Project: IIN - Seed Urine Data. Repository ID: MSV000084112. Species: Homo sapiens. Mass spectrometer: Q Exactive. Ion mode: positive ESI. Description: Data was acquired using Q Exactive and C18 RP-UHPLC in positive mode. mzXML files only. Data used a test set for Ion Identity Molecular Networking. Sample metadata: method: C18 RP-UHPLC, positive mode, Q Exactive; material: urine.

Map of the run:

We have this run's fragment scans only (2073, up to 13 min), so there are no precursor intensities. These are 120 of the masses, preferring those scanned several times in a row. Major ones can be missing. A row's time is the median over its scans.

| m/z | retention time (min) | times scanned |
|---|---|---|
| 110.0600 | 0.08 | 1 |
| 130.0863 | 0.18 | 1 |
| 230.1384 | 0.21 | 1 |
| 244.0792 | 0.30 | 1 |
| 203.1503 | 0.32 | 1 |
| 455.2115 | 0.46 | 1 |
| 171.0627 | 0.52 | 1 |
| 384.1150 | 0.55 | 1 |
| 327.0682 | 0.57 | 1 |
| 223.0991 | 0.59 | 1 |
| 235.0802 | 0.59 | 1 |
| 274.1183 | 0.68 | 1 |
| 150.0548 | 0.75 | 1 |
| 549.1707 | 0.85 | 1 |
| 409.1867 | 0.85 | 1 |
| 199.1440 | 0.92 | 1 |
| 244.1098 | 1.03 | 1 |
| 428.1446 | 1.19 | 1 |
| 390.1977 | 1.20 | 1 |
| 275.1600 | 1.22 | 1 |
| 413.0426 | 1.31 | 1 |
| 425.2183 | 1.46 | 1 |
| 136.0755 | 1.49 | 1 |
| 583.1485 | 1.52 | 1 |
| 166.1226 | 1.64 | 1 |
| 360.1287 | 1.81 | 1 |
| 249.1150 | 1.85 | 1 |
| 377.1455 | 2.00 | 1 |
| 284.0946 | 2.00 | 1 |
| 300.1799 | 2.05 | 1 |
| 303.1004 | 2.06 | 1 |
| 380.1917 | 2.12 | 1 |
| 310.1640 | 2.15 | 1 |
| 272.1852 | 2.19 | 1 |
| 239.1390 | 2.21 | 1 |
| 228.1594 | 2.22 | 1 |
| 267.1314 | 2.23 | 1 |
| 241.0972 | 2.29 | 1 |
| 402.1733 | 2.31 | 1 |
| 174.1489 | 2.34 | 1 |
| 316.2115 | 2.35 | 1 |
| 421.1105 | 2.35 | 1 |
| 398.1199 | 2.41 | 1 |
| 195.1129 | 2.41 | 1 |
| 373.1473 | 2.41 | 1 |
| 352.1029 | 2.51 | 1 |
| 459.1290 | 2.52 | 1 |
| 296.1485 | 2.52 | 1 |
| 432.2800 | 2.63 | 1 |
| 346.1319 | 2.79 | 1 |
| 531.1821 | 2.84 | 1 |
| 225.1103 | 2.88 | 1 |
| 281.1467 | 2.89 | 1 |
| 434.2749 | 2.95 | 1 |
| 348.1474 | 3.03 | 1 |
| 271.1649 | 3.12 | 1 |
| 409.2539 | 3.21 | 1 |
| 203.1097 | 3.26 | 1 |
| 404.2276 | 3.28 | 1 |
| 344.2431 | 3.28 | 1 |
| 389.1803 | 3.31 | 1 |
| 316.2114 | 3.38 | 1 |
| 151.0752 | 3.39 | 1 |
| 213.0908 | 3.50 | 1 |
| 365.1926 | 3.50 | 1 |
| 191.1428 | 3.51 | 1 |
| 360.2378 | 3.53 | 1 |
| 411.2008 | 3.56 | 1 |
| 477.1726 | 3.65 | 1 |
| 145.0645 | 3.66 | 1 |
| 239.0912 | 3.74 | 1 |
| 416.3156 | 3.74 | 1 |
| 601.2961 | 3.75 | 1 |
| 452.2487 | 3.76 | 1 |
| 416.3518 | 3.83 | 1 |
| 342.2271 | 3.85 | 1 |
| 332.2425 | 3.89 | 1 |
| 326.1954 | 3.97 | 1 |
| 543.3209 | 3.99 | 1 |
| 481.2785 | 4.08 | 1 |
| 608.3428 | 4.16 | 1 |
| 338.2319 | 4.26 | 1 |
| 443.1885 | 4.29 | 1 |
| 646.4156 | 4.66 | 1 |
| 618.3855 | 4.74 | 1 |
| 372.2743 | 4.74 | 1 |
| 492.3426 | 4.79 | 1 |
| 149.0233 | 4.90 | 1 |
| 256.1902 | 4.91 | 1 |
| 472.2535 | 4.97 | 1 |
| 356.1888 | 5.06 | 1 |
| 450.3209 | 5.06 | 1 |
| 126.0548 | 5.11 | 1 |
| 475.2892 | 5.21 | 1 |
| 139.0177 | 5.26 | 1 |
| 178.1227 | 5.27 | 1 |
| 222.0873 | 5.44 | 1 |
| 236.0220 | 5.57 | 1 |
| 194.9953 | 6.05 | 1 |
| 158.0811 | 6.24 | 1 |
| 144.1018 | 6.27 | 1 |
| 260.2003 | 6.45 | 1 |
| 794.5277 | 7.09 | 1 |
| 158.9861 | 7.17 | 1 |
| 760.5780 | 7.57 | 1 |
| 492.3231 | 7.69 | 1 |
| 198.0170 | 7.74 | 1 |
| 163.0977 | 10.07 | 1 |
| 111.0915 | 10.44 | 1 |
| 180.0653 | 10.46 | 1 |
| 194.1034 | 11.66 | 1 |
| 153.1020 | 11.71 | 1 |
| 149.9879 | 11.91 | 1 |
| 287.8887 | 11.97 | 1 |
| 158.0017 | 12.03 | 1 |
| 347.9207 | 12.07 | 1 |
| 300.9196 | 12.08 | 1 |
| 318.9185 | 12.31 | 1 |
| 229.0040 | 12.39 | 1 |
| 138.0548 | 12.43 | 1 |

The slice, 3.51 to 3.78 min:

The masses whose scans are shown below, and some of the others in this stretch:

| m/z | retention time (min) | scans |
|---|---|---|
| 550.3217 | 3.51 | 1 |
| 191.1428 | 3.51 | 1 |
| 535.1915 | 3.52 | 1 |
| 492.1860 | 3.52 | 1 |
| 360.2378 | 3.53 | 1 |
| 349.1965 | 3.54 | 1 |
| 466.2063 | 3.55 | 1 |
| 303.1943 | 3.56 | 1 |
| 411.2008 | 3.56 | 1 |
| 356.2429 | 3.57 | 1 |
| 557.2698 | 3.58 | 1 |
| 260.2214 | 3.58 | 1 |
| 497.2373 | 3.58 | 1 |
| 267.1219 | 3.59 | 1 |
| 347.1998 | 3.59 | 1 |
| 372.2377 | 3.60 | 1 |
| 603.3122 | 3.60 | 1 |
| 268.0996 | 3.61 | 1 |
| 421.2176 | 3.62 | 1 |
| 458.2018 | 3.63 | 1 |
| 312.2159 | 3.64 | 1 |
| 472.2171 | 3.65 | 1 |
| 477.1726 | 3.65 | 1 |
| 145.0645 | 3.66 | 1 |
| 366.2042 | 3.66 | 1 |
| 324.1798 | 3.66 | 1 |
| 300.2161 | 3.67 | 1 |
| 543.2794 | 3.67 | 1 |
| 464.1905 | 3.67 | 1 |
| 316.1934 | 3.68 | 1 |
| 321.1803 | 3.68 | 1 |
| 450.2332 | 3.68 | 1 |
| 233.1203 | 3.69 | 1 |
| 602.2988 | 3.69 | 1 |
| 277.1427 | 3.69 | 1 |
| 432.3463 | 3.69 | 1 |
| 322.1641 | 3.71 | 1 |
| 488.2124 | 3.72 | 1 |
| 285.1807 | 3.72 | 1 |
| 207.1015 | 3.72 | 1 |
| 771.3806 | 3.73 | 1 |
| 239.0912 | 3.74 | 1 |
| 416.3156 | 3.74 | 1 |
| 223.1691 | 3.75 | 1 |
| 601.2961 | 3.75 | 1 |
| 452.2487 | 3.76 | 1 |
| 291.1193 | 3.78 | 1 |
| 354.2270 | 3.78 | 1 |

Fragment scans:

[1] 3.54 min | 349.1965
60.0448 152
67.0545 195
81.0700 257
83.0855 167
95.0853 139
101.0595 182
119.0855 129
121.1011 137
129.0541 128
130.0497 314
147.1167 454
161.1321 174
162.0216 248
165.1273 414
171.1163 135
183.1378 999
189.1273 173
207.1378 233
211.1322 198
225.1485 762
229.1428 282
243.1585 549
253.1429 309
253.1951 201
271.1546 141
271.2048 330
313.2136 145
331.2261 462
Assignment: Small ions: 171.1163 C13H15+, 161.1321 C12H17+, 147.1167 C11H15+, 130.0497 C5H8NO3+, 121.1011 C9H13+, 119.0855 C9H11+, 101.0595 C5H9O2+, 95.0853 C7H11+, 83.0855 C6H11+, 81.0700 C6H9+, 67.0545 C5H7+, 60.0448 C2H6NO+. Ranked ion formulas (unconfirmed): C15H29N2O7+, score 0.34. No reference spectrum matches.

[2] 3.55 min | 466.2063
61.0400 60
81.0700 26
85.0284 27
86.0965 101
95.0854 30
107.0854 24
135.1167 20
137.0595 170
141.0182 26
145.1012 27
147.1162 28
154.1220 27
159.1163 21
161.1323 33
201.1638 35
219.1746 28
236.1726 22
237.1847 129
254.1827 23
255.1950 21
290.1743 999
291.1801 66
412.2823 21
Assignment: Likely formula C23H31NO9 ([M+H]+, ion C23H32NO9+). (p = 0.94).
Assigned peaks:
- 290.1743 C17H24NO3+
- 237.1847 C15H25O2+
- 137.0595 C8H9O2+
- 86.0965 C5H12N+

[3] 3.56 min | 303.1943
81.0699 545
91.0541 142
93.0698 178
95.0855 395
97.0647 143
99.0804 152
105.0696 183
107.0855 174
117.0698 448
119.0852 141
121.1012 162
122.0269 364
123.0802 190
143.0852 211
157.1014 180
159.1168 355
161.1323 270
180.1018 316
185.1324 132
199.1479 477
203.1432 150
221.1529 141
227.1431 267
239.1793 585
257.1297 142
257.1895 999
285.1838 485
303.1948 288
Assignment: Composition C19H27O3+; not identified further. (p = 1.00).
Assigned peaks:
- 303.1948 C19H27O3+ precursor
- 285.1838 C19H25O2+ (loss of H2O)
- 257.1895 C18H25O+ (loss of CH2O2)
- 239.1793 C18H23+ (loss of CH2O2 + H2O)
- 227.1431 C16H19O+ (loss of C3H8O2)
- 221.1529 C14H21O2+ (loss of C5H6O)
- 203.1432 C14H19O+
- 199.1479 C15H19+
- 185.1324 C14H17+
- 161.1323 C12H17+
- 159.1168 C12H15+
- 157.1014 C12H13+
- 143.0852 C11H11+
- 123.0802 C8H11O+
- 121.1012 C9H13+
- 119.0852 C9H11+
- 117.0698 C9H9+
- 107.0855 C8H11+
- 105.0696 C8H9+
- 99.0804 C6H11O+
- 97.0647 C6H9O+
- 95.0855 C7H11+
- 93.0698 C7H9+
- 91.0541 C7H7+
- 81.0699 C6H9+

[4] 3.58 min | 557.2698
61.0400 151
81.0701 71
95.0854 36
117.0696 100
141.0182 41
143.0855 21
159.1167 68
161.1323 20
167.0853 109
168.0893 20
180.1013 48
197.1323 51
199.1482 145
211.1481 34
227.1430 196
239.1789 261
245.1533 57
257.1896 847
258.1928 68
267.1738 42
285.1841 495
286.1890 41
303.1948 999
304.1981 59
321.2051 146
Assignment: Small ions: 159.1167 C12H15+, 117.0696 C9H9+, 81.0701 C6H9+. Ranked ion formulas (unconfirmed): C26H41N2O11+, score 0.35. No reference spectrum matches.

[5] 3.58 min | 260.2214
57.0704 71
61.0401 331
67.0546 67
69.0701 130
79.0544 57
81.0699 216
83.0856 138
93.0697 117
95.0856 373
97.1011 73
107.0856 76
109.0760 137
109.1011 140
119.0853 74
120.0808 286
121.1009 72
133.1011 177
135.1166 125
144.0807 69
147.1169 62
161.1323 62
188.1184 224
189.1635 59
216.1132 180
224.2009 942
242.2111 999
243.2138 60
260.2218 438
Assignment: Best ion formula, uncertain: C14H30NO3+. (p = 0.84).
Assigned peaks:
- 260.2218 C14H30NO3+ precursor
- 242.2111 C14H28NO2+ (loss of H2O)
- 224.2009 C14H26NO+ (loss of 2 H2O)
- 189.1635 C14H21+
- 161.1323 C12H17+
- 147.1169 C11H15+
- 135.1166 C10H15+
- 133.1011 C10H13+
- 121.1009 C9H13+
- 119.0853 C9H11+
- 109.1011 C8H13+
- 107.0856 C8H11+
- 97.1011 C7H13+
- 95.0856 C7H11+
- 93.0697 C7H9+
- 83.0856 C6H11+
- 81.0699 C6H9+
- 79.0544 C6H7+
- 69.0701 C5H9+
- 67.0546 C5H7+
- 57.0704 C4H9+

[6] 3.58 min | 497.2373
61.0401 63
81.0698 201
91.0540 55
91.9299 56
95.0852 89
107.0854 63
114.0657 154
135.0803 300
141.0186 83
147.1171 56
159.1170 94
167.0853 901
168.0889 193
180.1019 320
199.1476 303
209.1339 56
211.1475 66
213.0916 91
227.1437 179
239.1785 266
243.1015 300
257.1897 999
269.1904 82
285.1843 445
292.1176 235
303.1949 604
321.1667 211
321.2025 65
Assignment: Best ion formula, uncertain: C25H37O10+. (p = 0.89).
Assigned peaks:
- 303.1949 C19H27O3+
- 285.1843 C19H25O2+
- 269.1904 C19H25O+
- 257.1897 C18H25O+
- 243.1015 C15H15O3+
- 239.1785 C18H23+
- 227.1437 C16H19O+
- 213.0916 C14H13O2+
- 211.1475 C16H19+
- 199.1476 C15H19+
- 167.0853 C13H11+
- 159.1170 C12H15+
- 147.1171 C11H15+
- 141.0186 C6H5O4+
- 135.0803 C9H11O+
- 107.0854 C8H11+
- 95.0852 C7H11+
- 91.0540 C7H7+
- 81.0698 C6H9+

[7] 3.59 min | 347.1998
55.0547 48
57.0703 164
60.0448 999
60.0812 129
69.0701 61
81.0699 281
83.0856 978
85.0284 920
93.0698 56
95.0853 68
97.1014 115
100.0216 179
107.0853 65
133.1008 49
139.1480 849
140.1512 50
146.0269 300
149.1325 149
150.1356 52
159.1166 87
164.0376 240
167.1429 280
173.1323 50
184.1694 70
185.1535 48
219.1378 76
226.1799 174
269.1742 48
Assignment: Ranked ion formulas (unconfirmed): C16H31N2O4S+, score 0.58. The first would be C16H30N2O4S as [M+H]+. If C16H31N2O4S+: assigned product ions: 269.1742 C15H25O4+, 226.1799 C13H24NO2+, 219.1378 C14H19O2+, 185.1535 C11H21O2+, 184.1694 C11H22NO+, 173.1323 C13H17+, 167.1429 C11H19O+, 164.0376 C5H10NO3S+, 159.1166 C12H15+, 149.1325 C11H17+, 146.0269 C5H8NO2S+, 139.1480 C10H19+, 133.1008 C10H13+, 107.0853 C8H11+, 100.0216 C4H6NS+, 97.1014 C7H13+, 95.0853 C7H11+, 93.0698 C7H9+, 85.0284 C4H5O2+, 83.0856 C6H11+, 81.0699 C6H9+, 69.0701 C5H9+, 60.0812 C3H10N+, 60.0448 C2H6NO+, 57.0703 C4H9+, 55.0547 C4H7+. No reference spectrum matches.

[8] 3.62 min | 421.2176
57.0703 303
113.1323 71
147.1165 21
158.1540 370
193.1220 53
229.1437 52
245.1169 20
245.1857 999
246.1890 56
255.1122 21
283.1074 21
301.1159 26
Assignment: Best ion formula, uncertain: C21H34NaO7+. This ion alone may not settle the call.

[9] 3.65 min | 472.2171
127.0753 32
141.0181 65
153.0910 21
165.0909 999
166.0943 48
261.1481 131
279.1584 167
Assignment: Likely alpha-CEHC glucuronide, Cc1c(C)c2c(c(C)c1OC1OC(C(=O)O)C(O)C(O)C1O)CCC(C)(CCC(=O)O)O2 or a close isomer (C22H30O10, [M+NH4]+). (p = 0.86). Likely class: Organooxygen compounds.
Assigned peaks:
- 279.1584 C16H23O4+
- 261.1481 C16H21O3+
- 165.0909 C10H13O2+
- 141.0181 C6H5O4+
Ranked candidates for C22H30O10 [M+NH4]+:
- alpha-CEHC glucuronide, Cc1c(C)c2c(c(C)c1OC1OC(C(=O)O)C(O)C(O)C1O)CCC(C)(CCC(=O)O)O2 (0.36)
- other (0.64)

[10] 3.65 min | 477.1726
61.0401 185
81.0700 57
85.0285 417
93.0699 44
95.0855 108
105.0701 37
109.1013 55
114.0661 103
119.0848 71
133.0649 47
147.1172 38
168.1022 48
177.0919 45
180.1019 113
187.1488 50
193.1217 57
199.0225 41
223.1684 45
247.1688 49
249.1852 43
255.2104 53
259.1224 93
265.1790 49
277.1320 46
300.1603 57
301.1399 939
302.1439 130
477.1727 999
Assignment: Comes out with scan 9, and together they fit one molecule, C22H30O10, as [M+NH4]+ there and [M+Na]+ here. That would make the ion C22H30NaO10+.
Assigned peaks:
- 477.1727 C22H30NaO10+ precursor
- 301.1399 C16H22NaO4+
- 265.1790 C16H25O3+
- 249.1852 C16H25O2+
- 247.1688 C16H23O2+
- 223.1684 C14H23O2+
- 193.1217 C12H17O2+
- 187.1488 C14H19+
- 177.0919 C11H13O2+
- 133.0649 C9H9O+
- 119.0848 C9H11+
- 109.1013 C8H13+
- 95.0855 C7H11+
- 93.0699 C7H9+
- 85.0285 C4H5O2+
- 81.0700 C6H9+

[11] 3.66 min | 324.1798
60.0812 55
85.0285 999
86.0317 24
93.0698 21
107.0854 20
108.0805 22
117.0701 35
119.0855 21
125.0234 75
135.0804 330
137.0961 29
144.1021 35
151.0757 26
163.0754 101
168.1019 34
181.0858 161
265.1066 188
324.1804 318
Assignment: Composition C17H26NO5+; not identified further. (p = 0.94). Likely class: Fatty Acyls.
Assigned peaks:
- 324.1804 C17H26NO5+ precursor
- 265.1066 C14H17O5+ (loss of C3H9N)
- 181.0858 C10H13O3+
- 163.0754 C10H11O2+
- 135.0804 C9H11O+
- 125.0234 C6H5O3+
- 85.0285 C4H5O2+
- 60.0812 C3H10N+

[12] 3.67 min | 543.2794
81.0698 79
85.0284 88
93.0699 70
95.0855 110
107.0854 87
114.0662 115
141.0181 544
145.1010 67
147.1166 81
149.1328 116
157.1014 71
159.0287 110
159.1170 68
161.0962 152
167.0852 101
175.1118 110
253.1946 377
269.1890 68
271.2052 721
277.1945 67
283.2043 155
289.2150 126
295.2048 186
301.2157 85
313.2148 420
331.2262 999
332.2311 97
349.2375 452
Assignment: Likely formula C27H42O11 ([M+H]+, ion C27H43O11+). (p = 0.93). Likely class: Steroids and steroid derivatives.
Assigned peaks:
- 349.2375 C21H33O4+
- 331.2262 C21H31O3+
- 313.2148 C21H29O2+
- 301.2157 C20H29O2+
- 295.2048 C21H27O+
- 289.2150 C19H29O2+
- 283.2043 C20H27O+
- 277.1945 C21H25+
- 271.2052 C19H27O+
- 269.1890 C19H25O+
- 253.1946 C19H25+
- 175.1118 C12H15O+
- 167.0852 C13H11+
- 161.0962 C11H13O+
- 159.1170 C12H15+
- 159.0287 C6H7O5+
- 157.1014 C12H13+
- 149.1328 C11H17+
- 147.1166 C11H15+
- 145.1010 C11H13+
- 141.0181 C6H5O4+
- 107.0854 C8H11+
- 95.0855 C7H11+
- 93.0699 C7H9+
- 85.0284 C4H5O2+
- 81.0698 C6H9+
Ranked candidates for C27H42O11 [M+H]+:
- CC12CCC(OC3OC(C(=O)O)C(O)C(O)C3O)CC1CCC1C2C(=O)CC2(C)C1CCC2(O)C(O)CO (0.16)
- Cortolone-3-glucuronide, CC12CC(OC3OC(C(=O)O)C(O)C(O)C3O)CCC1CCC1C2C(=O)CC2(C)C1CCC2(O)C(O)CO (0.07)
- CC12CCC(O)CC1CCC1C2C(O)CC2(C)C1CCC2(O)C(=O)COC1OC(C(=O)O)C(O)C(O)C1O (0.04)
- other (0.73)

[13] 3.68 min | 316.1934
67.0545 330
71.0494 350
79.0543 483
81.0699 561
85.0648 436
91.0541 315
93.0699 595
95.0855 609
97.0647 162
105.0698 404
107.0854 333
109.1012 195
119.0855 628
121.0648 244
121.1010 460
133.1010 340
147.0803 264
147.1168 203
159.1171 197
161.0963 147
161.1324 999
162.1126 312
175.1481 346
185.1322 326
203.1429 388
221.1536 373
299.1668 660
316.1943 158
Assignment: Best ion formula, uncertain: C16H30NO3S+. (p = 0.78).
Assigned peaks:
- 316.1943 C16H30NO3S+ precursor
- 299.1668 C16H27O3S+ (loss of NH3)
- 221.1536 C14H21O2+
- 203.1429 C14H19O+
- 185.1322 C14H17+
- 175.1481 C13H19+
- 162.1126 C7H16NO3+
- 161.1324 C12H17+
- 161.0963 C11H13O+
- 159.1171 C12H15+
- 147.1168 C11H15+
- 147.0803 C10H11O+
- 133.1010 C10H13+
- 121.1010 C9H13+
- 121.0648 C8H9O+
- 119.0855 C9H11+
- 109.1012 C8H13+
- 107.0854 C8H11+
- 105.0698 C8H9+
- 97.0647 C6H9O+
- 95.0855 C7H11+
- 93.0699 C7H9+
- 91.0541 C7H7+
- 85.0648 C5H9O+
- 81.0699 C6H9+
- 79.0543 C6H7+
- 71.0494 C4H7O+
- 67.0545 C5H7+

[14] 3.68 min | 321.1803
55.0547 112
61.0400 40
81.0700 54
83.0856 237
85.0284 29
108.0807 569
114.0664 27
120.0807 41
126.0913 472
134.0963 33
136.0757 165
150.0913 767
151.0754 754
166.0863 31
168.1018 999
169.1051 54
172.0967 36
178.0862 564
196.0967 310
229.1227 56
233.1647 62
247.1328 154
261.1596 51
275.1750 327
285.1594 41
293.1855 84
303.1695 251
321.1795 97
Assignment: Likely formula C17H24N2O4 ([M+H]+, ion C17H25N2O4+). (p = 0.90).
Assigned peaks:
- 321.1795 C17H25N2O4+ precursor
- 303.1695 C17H23N2O3+ (loss of H2O)
- 293.1855 C16H25N2O3+ (loss of CO)
- 285.1594 C17H21N2O2+ (loss of 2 H2O)
- 275.1750 C16H23N2O2+ (loss of CH2O2)
- 261.1596 C15H21N2O2+ (loss of C2H4O2)
- 247.1328 C15H19O3+ (loss of C2H6N2O)
- 233.1647 C14H21N2O+ (loss of C3H4O3)
- 229.1227 C15H17O2+ (loss of C2H8N2O2)
- 196.0967 C10H14NO3+
- 178.0862 C10H12NO2+
- 168.1018 C9H14NO2+
- 151.0754 C9H11O2+
- 150.0913 C9H12NO+
- 136.0757 C8H10NO+
- 126.0913 C7H12NO+
- 120.0807 C8H10N+
- 108.0807 C7H10N+
- 83.0856 C6H11+
- 81.0700 C6H9+
- 55.0547 C4H7+

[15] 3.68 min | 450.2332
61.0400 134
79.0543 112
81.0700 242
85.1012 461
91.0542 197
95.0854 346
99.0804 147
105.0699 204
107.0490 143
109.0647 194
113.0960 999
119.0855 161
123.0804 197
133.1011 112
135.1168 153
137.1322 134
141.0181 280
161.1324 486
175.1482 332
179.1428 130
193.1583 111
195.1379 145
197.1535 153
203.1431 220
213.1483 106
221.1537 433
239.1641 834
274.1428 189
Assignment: Likely formula C20H32O10 ([M+NH4]+, ion C20H36NO10+). (p = 0.93).
Assigned peaks:
- 239.1641 C14H23O3+
- 221.1537 C14H21O2+
- 213.1483 C12H21O3+
- 203.1431 C14H19O+
- 197.1535 C12H21O2+
- 195.1379 C12H19O2+
- 193.1583 C13H21O+
- 179.1428 C12H19O+
- 175.1482 C13H19+
- 161.1324 C12H17+
- 141.0181 C6H5O4+
- 137.1322 C10H17+
- 135.1168 C10H15+
- 133.1011 C10H13+
- 123.0804 C8H11O+
- 119.0855 C9H11+
- 113.0960 C7H13O+
- 109.0647 C7H9O+
- 107.0490 C7H7O+
- 105.0699 C8H9+
- 99.0804 C6H11O+
- 95.0854 C7H11+
- 91.0542 C7H7+
- 85.1012 C6H13+
- 81.0700 C6H9+
- 79.0543 C6H7+

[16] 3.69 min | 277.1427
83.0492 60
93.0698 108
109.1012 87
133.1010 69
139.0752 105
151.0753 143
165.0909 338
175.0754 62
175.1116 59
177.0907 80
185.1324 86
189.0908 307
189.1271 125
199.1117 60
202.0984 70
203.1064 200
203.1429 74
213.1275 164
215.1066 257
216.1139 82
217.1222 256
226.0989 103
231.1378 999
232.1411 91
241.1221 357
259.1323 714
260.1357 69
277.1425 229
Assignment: Composition C16H21O4+; not identified further. (p = 1.00).
Assigned peaks:
- 277.1425 C16H21O4+ precursor
- 259.1323 C16H19O3+ (loss of H2O)
- 241.1221 C16H17O2+ (loss of 2 H2O)
- 231.1378 C15H19O2+ (loss of CH2O2)
- 226.0989 C15H14O2+•
- 217.1222 C14H17O2+ (loss of C2H4O2)
- 215.1066 C14H15O2+ (loss of C2H6O2)
- 213.1275 C15H17O+ (loss of CH2O2 + H2O)
- 203.1429 C14H19O+ (loss of C2H2O3)
- 203.1064 C13H15O2+ (loss of C3H6O2)
- 199.1117 C14H15O+ (loss of C2H6O3)
- 189.1271 C13H17O+ (loss of C3H4O3)
- 189.0908 C12H13O2+ (loss of C4H8O2)
- 185.1324 C14H17+ (loss of C2H4O4)
- 177.0907 C11H13O2+
- 175.1116 C12H15O+
- 175.0754 C11H11O2+
- 165.0909 C10H13O2+
- 151.0753 C9H11O2+
- 139.0752 C8H11O2+
- 133.1010 C10H13+
- 109.1012 C8H13+
- 93.0698 C7H9+
- 83.0492 C5H7O+

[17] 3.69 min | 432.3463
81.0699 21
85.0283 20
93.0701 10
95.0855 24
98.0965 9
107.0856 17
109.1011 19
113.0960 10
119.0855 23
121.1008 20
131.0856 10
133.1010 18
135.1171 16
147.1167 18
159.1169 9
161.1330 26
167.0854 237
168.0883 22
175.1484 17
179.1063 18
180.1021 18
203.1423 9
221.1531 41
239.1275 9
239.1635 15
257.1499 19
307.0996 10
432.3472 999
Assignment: Best ion formula, uncertain: C27H46NO3+. (p = 0.83).
Assigned peaks:
- 432.3472 C27H46NO3+ precursor
- 239.1635 C14H23O3+
- 221.1531 C14H21O2+
- 203.1423 C14H19O+
- 180.1021 C10H14NO2+
- 179.1063 C11H15O2+
- 175.1484 C13H19+
- 167.0854 C13H11+
- 161.1330 C12H17+
- 147.1167 C11H15+
- 135.1171 C10H15+
- 133.1010 C10H13+
- 131.0856 C10H11+
- 121.1008 C9H13+
- 119.0855 C9H11+
- 113.0960 C7H13O+
- 109.1011 C8H13+
- 107.0856 C8H11+
- 95.0855 C7H11+
- 93.0701 C7H9+
- 85.0283 C4H5O2+
- 81.0699 C6H9+

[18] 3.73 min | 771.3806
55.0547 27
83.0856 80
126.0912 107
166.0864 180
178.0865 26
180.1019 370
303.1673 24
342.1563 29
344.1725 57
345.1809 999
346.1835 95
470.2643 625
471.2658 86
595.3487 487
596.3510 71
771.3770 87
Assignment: Neutral losses: C6H8O6 to 595.3487. Small ions: 126.0912 C7H12NO+, 83.0856 C6H11+. No formula scored well. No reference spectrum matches.

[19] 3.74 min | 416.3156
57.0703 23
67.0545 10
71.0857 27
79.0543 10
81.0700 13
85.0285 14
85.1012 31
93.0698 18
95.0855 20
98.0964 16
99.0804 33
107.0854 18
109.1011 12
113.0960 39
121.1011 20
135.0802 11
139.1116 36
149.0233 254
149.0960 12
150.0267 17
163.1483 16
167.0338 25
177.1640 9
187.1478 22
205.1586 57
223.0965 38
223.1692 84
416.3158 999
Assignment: Ranked ion formulas (unconfirmed): C26H42NO3+, score 0.69. If C26H42NO3+: fragment formulas: 223.1692 C14H23O2+, 205.1586 C14H21O+, 187.1478 C14H19+, 163.1483 C12H19+, 149.0960 C10H13O+, 149.0233 C8H5O3+, 139.1116 C9H15O+, 135.0802 C9H11O+, 121.1011 C9H13+, 113.0960 C7H13O+, 109.1011 C8H13+, 107.0854 C8H11+, 99.0804 C6H11O+, 98.0964 C6H12N+, 95.0855 C7H11+, 93.0698 C7H9+, 85.1012 C6H13+, 85.0285 C4H5O2+, 81.0700 C6H9+, 71.0857 C5H11+, 57.0703 C4H9+. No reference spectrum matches.

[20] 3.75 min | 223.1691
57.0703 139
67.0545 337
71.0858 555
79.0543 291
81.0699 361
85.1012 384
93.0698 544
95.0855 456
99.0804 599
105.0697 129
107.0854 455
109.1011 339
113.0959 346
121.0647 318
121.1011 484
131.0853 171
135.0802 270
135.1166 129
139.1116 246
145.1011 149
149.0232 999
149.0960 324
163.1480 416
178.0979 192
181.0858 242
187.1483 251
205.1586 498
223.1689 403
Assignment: Composition C14H23O2+; not identified further. (p = 0.99).
Assigned peaks:
- 223.1689 C14H23O2+ precursor
- 205.1586 C14H21O+ (loss of H2O)
- 187.1483 C14H19+ (loss of 2 H2O)
- 163.1480 C12H19+ (loss of C2H4O2)
- 149.0960 C10H13O+ (loss of C4H10O)
- 145.1011 C11H13+
- 139.1116 C9H15O+ (loss of C5H8O)
- 135.1166 C10H15+ (loss of C4H8O2)
- 135.0802 C9H11O+ (loss of C5H12O)
- 121.1011 C9H13+
- 121.0647 C8H9O+
- 113.0959 C7H13O+
- 109.1011 C8H13+
- 107.0854 C8H11+
- 105.0697 C8H9+
- 99.0804 C6H11O+
- 95.0855 C7H11+
- 93.0698 C7H9+
- 85.1012 C6H13+
- 81.0699 C6H9+
- 79.0543 C6H7+
- 71.0858 C5H11+
- 67.0545 C5H7+
- 57.0703 C4H9+

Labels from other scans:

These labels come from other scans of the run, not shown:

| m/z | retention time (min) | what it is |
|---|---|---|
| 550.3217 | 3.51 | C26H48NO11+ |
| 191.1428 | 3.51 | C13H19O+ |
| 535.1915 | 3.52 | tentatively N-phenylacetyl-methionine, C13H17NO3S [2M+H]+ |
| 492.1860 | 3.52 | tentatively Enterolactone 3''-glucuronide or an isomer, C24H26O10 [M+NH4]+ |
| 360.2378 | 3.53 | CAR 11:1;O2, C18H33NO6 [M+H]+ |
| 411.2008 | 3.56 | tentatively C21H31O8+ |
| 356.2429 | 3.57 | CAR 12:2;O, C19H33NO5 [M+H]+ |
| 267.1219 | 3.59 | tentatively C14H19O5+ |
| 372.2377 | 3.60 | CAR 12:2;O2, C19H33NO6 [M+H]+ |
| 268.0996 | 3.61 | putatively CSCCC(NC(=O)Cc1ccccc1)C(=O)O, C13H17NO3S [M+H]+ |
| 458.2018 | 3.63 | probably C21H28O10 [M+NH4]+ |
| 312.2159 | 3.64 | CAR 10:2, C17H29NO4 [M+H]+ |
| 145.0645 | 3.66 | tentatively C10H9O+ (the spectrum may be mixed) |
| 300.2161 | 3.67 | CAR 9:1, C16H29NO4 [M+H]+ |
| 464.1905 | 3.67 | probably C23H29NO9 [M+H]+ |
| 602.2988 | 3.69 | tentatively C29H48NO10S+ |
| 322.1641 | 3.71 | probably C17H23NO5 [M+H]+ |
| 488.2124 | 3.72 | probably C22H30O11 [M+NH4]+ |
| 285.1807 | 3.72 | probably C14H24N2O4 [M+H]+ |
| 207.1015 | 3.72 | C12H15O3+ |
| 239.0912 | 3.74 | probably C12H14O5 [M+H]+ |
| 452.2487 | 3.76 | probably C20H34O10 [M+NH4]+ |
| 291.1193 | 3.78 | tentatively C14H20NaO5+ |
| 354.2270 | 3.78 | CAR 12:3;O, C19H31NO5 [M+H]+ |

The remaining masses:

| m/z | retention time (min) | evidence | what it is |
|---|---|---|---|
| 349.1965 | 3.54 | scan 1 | unlabelled |
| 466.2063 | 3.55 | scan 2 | probably C23H31NO9 [M+H]+ |
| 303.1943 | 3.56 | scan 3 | C19H27O3+ |
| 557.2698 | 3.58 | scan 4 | unlabelled |
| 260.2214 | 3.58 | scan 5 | tentatively C14H30NO3+ |
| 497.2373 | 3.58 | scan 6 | tentatively C25H37O10+ |
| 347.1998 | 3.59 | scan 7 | unlabelled |
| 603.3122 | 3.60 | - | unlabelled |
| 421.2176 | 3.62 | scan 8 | tentatively C21H34NaO7+ |
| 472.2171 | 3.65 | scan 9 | likely alpha-CEHC glucuronide or an isomer, C22H30O10 [M+NH4]+ |
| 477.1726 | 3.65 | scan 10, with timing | probably [M+Na]+ of the molecule that gives 472.2171 (likely alpha-CEHC glucuronide or an isomer) |
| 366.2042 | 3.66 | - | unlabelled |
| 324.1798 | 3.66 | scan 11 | C17H26NO5+ |
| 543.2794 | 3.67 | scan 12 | probably C27H42O11 [M+H]+ |
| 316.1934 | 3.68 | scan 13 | tentatively C16H30NO3S+ |
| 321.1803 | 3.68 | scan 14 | probably C17H24N2O4 [M+H]+ |
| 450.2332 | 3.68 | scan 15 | probably C20H32O10 [M+NH4]+ |
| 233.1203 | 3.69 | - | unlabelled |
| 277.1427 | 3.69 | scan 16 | C16H21O4+ |
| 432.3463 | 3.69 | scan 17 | tentatively C27H46NO3+ |
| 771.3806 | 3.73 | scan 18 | unlabelled |
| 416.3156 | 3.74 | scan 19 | unlabelled |
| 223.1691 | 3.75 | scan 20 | C14H23O2+ |
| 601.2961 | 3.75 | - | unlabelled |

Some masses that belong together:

- At 3.65 min, 2 masses probably come from one molecule, likely alpha-CEHC glucuronide or an isomer (C22H30O10): 472.2171 [M+NH4]+ and 477.1726 [M+Na]+.